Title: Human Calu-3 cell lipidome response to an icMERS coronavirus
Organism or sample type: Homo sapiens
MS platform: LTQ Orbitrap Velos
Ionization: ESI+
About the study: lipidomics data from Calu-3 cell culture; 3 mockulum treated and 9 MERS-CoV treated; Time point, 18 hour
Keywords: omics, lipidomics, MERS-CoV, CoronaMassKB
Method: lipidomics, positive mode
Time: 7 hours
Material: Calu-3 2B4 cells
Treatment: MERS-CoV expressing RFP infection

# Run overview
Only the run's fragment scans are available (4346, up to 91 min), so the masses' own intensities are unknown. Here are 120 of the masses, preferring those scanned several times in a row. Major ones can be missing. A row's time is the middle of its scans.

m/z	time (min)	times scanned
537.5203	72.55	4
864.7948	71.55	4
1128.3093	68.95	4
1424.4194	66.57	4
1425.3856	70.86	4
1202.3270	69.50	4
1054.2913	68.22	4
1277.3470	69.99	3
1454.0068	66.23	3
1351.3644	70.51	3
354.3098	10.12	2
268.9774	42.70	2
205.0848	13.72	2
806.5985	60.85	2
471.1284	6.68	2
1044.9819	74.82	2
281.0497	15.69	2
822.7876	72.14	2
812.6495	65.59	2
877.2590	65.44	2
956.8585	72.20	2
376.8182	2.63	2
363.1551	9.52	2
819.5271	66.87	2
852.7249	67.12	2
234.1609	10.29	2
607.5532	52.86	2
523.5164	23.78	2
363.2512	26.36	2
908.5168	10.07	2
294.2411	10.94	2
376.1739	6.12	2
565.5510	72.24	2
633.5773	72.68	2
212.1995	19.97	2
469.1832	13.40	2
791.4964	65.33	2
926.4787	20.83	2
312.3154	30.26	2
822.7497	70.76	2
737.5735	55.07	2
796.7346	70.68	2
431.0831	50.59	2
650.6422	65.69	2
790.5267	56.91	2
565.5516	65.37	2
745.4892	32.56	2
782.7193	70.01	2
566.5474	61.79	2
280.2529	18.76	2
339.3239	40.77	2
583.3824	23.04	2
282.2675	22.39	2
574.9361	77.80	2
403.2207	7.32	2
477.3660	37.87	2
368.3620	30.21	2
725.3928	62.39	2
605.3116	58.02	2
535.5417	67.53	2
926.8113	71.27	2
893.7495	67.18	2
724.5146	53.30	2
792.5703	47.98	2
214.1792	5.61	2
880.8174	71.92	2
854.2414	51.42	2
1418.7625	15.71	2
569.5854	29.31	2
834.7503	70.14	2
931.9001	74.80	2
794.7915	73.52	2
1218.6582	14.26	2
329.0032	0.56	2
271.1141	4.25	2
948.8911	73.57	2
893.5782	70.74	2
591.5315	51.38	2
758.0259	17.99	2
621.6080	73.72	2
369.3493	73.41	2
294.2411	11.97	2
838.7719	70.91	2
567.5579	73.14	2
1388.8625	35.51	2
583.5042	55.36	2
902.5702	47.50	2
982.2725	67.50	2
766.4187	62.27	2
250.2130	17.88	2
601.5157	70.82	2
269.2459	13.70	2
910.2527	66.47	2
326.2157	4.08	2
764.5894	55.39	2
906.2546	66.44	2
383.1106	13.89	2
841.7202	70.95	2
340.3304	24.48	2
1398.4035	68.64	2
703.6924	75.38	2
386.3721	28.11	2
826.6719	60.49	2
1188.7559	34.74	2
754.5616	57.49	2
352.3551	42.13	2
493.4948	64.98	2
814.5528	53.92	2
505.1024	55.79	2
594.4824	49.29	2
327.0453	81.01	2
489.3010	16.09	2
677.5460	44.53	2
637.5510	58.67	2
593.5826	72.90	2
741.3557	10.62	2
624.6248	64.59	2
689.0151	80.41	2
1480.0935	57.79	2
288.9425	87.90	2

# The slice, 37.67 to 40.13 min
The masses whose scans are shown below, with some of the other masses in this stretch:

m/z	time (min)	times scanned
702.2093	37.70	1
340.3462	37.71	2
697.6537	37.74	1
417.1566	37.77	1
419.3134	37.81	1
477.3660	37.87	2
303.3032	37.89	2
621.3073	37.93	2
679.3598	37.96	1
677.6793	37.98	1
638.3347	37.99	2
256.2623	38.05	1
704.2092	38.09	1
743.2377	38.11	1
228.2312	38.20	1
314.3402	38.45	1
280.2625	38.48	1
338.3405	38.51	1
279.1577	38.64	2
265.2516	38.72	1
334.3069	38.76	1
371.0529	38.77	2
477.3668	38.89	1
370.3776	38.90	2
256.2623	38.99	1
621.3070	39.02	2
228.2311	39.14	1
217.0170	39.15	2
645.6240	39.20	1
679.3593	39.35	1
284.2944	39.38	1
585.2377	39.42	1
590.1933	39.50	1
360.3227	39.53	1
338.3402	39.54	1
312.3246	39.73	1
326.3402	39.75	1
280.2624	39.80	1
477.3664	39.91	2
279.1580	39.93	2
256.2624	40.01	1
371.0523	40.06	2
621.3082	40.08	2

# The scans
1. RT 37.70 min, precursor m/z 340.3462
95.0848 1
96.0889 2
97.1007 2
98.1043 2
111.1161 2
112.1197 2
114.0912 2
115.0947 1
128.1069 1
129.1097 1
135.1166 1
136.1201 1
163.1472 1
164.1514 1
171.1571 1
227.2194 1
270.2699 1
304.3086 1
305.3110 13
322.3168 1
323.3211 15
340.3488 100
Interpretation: Neutral losses: NH3 to 323.3211, H2O + NH3 to 305.3110. Fragments with one fitting formula: 135.1166 C10H15+, 128.1069 C7H14NO+, 114.0912 C6H12NO+, 111.1161 C8H15+, 97.1007 C7H13+, 95.0848 C7H11+. No confident formula. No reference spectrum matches.

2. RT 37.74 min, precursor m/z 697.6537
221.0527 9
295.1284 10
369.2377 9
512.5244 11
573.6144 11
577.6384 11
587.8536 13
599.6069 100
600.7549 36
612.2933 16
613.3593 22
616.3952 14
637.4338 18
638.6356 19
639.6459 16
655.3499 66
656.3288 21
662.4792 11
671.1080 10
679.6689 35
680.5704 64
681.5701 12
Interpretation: Ion formula probably C44H86N2NaO2+. This ion alone may not settle the call. Some main peaks are unassigned, so the spectrum may be mixed.

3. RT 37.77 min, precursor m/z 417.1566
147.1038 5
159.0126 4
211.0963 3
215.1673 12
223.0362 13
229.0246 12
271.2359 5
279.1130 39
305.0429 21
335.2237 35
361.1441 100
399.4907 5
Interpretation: Ion formula probably C19H31O6P2+. A better scan would help confirm this. Some main peaks are unassigned, so the spectrum may be mixed.

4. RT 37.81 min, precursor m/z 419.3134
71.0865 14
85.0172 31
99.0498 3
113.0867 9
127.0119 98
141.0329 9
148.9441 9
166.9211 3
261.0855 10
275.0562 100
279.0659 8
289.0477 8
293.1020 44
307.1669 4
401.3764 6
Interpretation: Ion formula C26H43O4+; adduct and structure open. A better scan would help confirm this. Some main peaks are unassigned, so the spectrum may be mixed.

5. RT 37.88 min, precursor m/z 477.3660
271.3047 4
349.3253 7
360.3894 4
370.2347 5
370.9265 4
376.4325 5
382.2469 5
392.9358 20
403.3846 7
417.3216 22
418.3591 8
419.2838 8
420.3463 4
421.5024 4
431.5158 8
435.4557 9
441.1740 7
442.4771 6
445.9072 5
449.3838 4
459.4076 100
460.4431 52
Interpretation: Ion formula probably C28H49N2O4+. A better scan would help confirm this.

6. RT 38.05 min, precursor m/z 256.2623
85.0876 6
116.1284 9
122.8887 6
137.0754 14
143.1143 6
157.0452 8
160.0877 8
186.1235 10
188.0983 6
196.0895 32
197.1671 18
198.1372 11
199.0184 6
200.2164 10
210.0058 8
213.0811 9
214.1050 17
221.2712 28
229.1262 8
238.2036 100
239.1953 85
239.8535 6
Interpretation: Ion formula probably C16H34NO+. A better scan would help confirm this. Some main peaks are unassigned, so the spectrum may be mixed.

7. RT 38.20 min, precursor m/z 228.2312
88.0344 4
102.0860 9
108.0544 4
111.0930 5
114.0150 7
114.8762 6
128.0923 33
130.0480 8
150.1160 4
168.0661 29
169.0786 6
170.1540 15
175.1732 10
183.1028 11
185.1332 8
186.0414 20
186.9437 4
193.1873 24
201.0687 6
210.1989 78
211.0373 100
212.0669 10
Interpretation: Ion formula probably C14H30NO+. A better scan would help confirm this. Some main peaks are unassigned, so the spectrum may be mixed.

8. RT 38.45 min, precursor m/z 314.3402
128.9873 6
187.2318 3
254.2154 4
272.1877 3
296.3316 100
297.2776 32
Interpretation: Ion formula probably C20H44NO+. A better scan would help confirm this. Confidence 0.69.
Fragment ions: 296.3316 = C20H42N+

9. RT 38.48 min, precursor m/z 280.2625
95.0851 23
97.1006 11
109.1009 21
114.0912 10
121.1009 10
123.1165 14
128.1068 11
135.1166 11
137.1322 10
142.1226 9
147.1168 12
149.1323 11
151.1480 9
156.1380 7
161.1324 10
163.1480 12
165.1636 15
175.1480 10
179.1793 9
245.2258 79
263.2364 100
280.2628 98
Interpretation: Probably FA 18:2 amide, C18H33NO, as [M+H]+. Confidence 0.77.
Fragment ions: 95.0851 = C7H11+; 97.1006 = C7H13+; 109.1009 = C8H13+; 114.0912 = C6H12NO+; 121.1009 = C9H13+; 123.1165 = C9H15+; 128.1068 = C7H14NO+; 135.1166 = C10H15+; 137.1322 = C10H17+; 142.1226 = C8H16NO+; 147.1168 = C11H15+; 149.1323 = C11H17+; 151.1480 = C11H19+; 156.1380 = C9H18NO+; 163.1480 = C12H19+; 165.1636 = C12H21+; 179.1793 = C13H23+; 245.2258 = C18H29+; 263.2364 = C18H31O+; 280.2628 = C18H34NO+ (precursor)

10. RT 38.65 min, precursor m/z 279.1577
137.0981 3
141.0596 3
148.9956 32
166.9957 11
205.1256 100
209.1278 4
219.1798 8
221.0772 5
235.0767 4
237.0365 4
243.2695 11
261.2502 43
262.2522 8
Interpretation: Ion formula C16H23O4+; adduct and structure open. A better scan would help confirm this. Some main peaks are unassigned, so the spectrum may be mixed.

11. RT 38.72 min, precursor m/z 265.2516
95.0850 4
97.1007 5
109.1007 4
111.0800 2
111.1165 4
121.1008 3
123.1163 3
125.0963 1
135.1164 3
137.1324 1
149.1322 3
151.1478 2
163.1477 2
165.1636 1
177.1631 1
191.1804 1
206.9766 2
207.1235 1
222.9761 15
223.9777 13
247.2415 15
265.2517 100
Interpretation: Ion formula C18H33O+; adduct and structure open. Confidence 1.00.
Fragment ions: 95.0850 = C7H11+; 97.1007 = C7H13+; 109.1007 = C8H13+; 111.0800 = C7H11O+; 111.1165 = C8H15+; 121.1008 = C9H13+; 123.1163 = C9H15+; 125.0963 = C8H13O+; 135.1164 = C10H15+; 137.1324 = C10H17+; 149.1322 = C11H17+; 151.1478 = C11H19+; 163.1477 = C12H19+; 165.1636 = C12H21+; 177.1631 = C13H21+; 247.2415 = C18H31+; 265.2517 = C18H33O+ (precursor)

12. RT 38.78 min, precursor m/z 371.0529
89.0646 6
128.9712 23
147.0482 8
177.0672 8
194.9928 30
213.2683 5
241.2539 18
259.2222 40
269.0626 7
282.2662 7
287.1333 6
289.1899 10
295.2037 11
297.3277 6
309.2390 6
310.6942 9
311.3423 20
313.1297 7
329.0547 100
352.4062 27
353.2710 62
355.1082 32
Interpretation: Likely metal adduct ion. A better scan would help confirm this. Confidence 0.74.

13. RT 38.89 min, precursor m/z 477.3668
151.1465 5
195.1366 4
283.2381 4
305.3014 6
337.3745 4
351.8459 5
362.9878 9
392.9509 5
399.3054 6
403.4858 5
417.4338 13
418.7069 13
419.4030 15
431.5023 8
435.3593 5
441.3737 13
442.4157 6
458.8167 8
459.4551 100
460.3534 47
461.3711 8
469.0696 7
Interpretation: Ion formula probably C28H49N2O4+. A better scan would help confirm this. Some main peaks are unassigned, so the spectrum may be mixed.

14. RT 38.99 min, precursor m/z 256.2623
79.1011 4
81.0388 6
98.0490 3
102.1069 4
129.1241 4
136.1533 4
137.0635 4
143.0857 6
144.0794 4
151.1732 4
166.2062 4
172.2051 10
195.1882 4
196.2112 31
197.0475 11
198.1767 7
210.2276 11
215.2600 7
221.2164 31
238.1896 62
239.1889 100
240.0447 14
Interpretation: Fragments with one fitting formula: 172.2051 C11H26N+. No confident formula. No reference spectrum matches.

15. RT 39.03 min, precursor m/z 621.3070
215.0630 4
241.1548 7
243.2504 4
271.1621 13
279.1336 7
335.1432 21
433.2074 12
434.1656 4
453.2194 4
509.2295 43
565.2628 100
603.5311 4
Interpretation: Ion formula C33H51O7P2+; adduct and structure open. A better scan would help confirm this.

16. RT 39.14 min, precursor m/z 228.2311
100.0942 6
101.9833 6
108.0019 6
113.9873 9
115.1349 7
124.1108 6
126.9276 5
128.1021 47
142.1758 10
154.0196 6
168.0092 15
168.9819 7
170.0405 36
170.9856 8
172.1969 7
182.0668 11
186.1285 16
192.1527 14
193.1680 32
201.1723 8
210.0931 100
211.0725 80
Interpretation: Ion formula probably C14H30NO+. A better scan would help confirm this. Some main peaks are unassigned, so the spectrum may be mixed.

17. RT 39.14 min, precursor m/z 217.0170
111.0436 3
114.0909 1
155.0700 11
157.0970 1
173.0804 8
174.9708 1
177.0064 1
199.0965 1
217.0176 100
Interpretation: Fragments with one fitting formula: 111.0436 C6H7O2+. No confident formula. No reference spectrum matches.

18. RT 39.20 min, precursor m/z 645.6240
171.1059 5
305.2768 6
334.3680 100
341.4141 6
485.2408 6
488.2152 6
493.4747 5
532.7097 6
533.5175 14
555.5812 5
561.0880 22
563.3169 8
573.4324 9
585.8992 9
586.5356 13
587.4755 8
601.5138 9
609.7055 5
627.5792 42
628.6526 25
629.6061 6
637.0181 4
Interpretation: Ion formula probably C40H82N2NaO2+. This ion alone may not settle the call. Some main peaks are unassigned, so the spectrum may be mixed.

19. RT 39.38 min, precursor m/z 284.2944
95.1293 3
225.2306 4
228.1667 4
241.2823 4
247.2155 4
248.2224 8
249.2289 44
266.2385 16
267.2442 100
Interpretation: Ion formula probably C18H38NO+. A better scan would help confirm this. Some main peaks are unassigned, so the spectrum may be mixed.

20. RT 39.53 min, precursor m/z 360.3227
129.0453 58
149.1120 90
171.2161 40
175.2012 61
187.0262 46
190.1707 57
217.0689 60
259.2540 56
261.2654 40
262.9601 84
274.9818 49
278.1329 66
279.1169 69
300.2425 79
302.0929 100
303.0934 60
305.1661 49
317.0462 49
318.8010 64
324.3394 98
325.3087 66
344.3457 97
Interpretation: Ion formula C22H43NNaO+; adduct and structure open. This ion alone may not settle the call.

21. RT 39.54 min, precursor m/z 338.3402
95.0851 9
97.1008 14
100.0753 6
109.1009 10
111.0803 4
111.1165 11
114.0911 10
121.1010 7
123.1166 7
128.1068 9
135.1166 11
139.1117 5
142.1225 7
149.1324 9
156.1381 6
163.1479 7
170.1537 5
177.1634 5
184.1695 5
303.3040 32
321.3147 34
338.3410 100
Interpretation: FA 22:1 amide, C22H43NO, [M+H]+ (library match). The chain is known only by its carbons and double bonds.
Fragment ions: 97.1008 = C7H13+; 109.1009 = C8H13+; 111.1165 = C8H15+; 114.0911 = C6H12NO+; 121.1010 = C9H13+; 123.1166 = C9H15+; 128.1068 = C7H14NO+; 135.1166 = C10H15+; 139.1117 = C9H15O+; 142.1225 = C8H16NO+; 149.1324 = C11H17+; 156.1381 = C9H18NO+; 163.1479 = C12H19+; 170.1537 = C10H20NO+; 177.1634 = C13H21+; 184.1695 = C11H22NO+; 303.3040 = C22H39+; 321.3147 = C22H41O+; 338.3410 = C22H44NO+ (precursor)

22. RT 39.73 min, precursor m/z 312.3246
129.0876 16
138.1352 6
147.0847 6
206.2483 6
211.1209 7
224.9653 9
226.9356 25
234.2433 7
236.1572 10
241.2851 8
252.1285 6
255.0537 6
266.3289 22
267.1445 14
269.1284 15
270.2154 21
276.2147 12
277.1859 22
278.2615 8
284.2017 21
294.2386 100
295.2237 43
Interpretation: Ion formula probably C20H42NO+. A better scan would help confirm this.

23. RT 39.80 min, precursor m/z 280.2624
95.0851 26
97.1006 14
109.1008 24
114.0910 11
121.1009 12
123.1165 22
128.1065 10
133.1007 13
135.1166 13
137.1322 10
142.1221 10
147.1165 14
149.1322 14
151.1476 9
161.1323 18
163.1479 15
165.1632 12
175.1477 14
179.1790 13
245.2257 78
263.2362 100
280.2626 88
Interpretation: Probably FA 18:2 amide, C18H33NO, as [M+H]+. Confidence 0.72.
Fragment ions: 95.0851 = C7H11+; 97.1006 = C7H13+; 109.1008 = C8H13+; 114.0910 = C6H12NO+; 121.1009 = C9H13+; 123.1165 = C9H15+; 128.1065 = C7H14NO+; 133.1007 = C10H13+; 135.1166 = C10H15+; 137.1322 = C10H17+; 142.1221 = C8H16NO+; 147.1165 = C11H15+; 149.1322 = C11H17+; 151.1476 = C11H19+; 163.1479 = C12H19+; 165.1632 = C12H21+; 179.1790 = C13H23+; 245.2257 = C18H29+; 263.2362 = C18H31O+; 280.2626 = C18H34NO+ (precursor)

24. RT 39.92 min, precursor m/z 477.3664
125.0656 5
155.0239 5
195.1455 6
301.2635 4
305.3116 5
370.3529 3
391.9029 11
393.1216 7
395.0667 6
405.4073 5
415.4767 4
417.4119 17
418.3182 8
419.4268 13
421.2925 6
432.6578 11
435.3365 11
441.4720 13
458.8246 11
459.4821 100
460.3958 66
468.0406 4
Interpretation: Ion formula probably C28H49N2O4+. A better scan would help confirm this. Some main peaks are unassigned, so the spectrum may be mixed.

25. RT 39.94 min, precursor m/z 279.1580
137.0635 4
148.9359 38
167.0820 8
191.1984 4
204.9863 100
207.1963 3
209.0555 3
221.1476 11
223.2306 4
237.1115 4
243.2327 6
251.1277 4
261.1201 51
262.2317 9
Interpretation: Ion formula C16H23O4+; adduct and structure open. A better scan would help confirm this. Some main peaks are unassigned, so the spectrum may be mixed.

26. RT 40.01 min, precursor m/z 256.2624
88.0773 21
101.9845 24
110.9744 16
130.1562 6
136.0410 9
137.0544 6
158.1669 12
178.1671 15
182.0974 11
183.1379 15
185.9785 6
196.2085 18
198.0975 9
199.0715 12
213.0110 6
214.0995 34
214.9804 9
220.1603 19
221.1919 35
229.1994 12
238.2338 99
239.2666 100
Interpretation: Ion formula probably C16H34NO+. A better scan would help confirm this. Some main peaks are unassigned, so the spectrum may be mixed.

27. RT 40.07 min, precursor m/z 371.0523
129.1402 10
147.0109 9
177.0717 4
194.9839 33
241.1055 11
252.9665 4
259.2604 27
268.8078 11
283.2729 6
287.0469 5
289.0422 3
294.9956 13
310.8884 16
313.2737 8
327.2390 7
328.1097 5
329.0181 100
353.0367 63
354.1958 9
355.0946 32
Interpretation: Likely metal adduct ion. A better scan would help confirm this. Confidence 0.76.

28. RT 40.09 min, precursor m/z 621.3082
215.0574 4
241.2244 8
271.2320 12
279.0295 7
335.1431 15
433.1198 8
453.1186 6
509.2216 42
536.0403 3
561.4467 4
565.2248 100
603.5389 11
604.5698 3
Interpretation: Ion formula C33H51O7P2+; adduct and structure open. A better scan would help confirm this. Some main peaks are unassigned, so the spectrum may be mixed.

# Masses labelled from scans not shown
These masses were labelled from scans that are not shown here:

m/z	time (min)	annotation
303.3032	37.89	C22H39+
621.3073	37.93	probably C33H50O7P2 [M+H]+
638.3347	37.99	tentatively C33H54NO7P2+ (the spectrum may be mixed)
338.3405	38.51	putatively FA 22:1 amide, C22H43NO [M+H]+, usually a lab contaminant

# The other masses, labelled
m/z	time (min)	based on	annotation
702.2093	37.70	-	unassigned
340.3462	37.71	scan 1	unassigned
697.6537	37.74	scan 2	tentatively C44H86N2NaO2+ (the spectrum may be mixed)
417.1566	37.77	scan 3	tentatively C19H31O6P2+ (the spectrum may be mixed)
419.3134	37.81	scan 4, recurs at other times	probably C26H43O4+ (the spectrum may be mixed) (perhaps background, or a peak's tail)
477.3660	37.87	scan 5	tentatively C28H49N2O4+
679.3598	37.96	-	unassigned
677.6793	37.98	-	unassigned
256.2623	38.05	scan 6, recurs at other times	tentatively C16H34NO+ (the spectrum may be mixed) (perhaps background, or a peak's tail)
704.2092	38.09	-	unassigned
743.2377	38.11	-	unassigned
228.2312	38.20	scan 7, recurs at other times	tentatively C14H30NO+ (the spectrum may be mixed) (perhaps background, or a peak's tail)
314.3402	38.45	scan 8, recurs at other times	tentatively C20H44NO+ (perhaps background, or a peak's tail)
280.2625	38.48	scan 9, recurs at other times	likely FA 18:2 amide, C18H33NO [M+H]+ (perhaps background, or a peak's tail)
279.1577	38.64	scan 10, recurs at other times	probably C16H23O4+ (the spectrum may be mixed) (perhaps background, or a peak's tail)
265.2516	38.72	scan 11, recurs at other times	C18H33O+ (perhaps background, or a peak's tail)
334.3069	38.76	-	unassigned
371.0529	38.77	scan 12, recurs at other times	probably a metal adduct ion (perhaps background, or a peak's tail)
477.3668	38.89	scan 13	tentatively C28H49N2O4+ (the spectrum may be mixed)
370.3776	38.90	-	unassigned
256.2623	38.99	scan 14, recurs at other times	unassigned (perhaps background, or a peak's tail)
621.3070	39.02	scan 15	probably C33H51O7P2+
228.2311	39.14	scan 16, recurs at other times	tentatively C14H30NO+ (the spectrum may be mixed) (perhaps background, or a peak's tail)
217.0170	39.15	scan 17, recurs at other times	unassigned (perhaps background, or a peak's tail)
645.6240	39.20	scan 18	tentatively C40H82N2NaO2+ (the spectrum may be mixed)
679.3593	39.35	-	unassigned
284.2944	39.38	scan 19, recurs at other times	tentatively C18H38NO+ (the spectrum may be mixed) (perhaps background, or a peak's tail)
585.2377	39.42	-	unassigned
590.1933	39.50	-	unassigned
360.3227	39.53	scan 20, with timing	probably [M+Na]+ of the molecule that gives 338.3402 (putatively FA 22:1 amide), usually a lab contaminant
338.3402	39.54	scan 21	putatively FA 22:1 amide, C22H43NO [M+H]+, usually a lab contaminant
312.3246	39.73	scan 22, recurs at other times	tentatively C20H42NO+ (perhaps background, or a peak's tail)
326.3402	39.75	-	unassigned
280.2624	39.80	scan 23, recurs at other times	likely FA 18:2 amide, C18H33NO [M+H]+ (perhaps background, or a peak's tail)
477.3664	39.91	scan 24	tentatively C28H49N2O4+ (the spectrum may be mixed)
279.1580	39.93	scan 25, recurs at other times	probably C16H23O4+ (the spectrum may be mixed) (perhaps background, or a peak's tail)
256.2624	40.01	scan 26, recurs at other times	tentatively C16H34NO+ (the spectrum may be mixed) (perhaps background, or a peak's tail)
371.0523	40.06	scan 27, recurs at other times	probably a metal adduct ion (perhaps background, or a peak's tail)
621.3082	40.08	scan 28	probably C33H51O7P2+ (the spectrum may be mixed)

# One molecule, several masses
- At 39.54 min, 2 masses probably come from one molecule, putatively FA 22:1 amide (C22H43NO), usually a lab contaminant: 338.3402 [M+H]+ and 360.3227 [M+Na]+.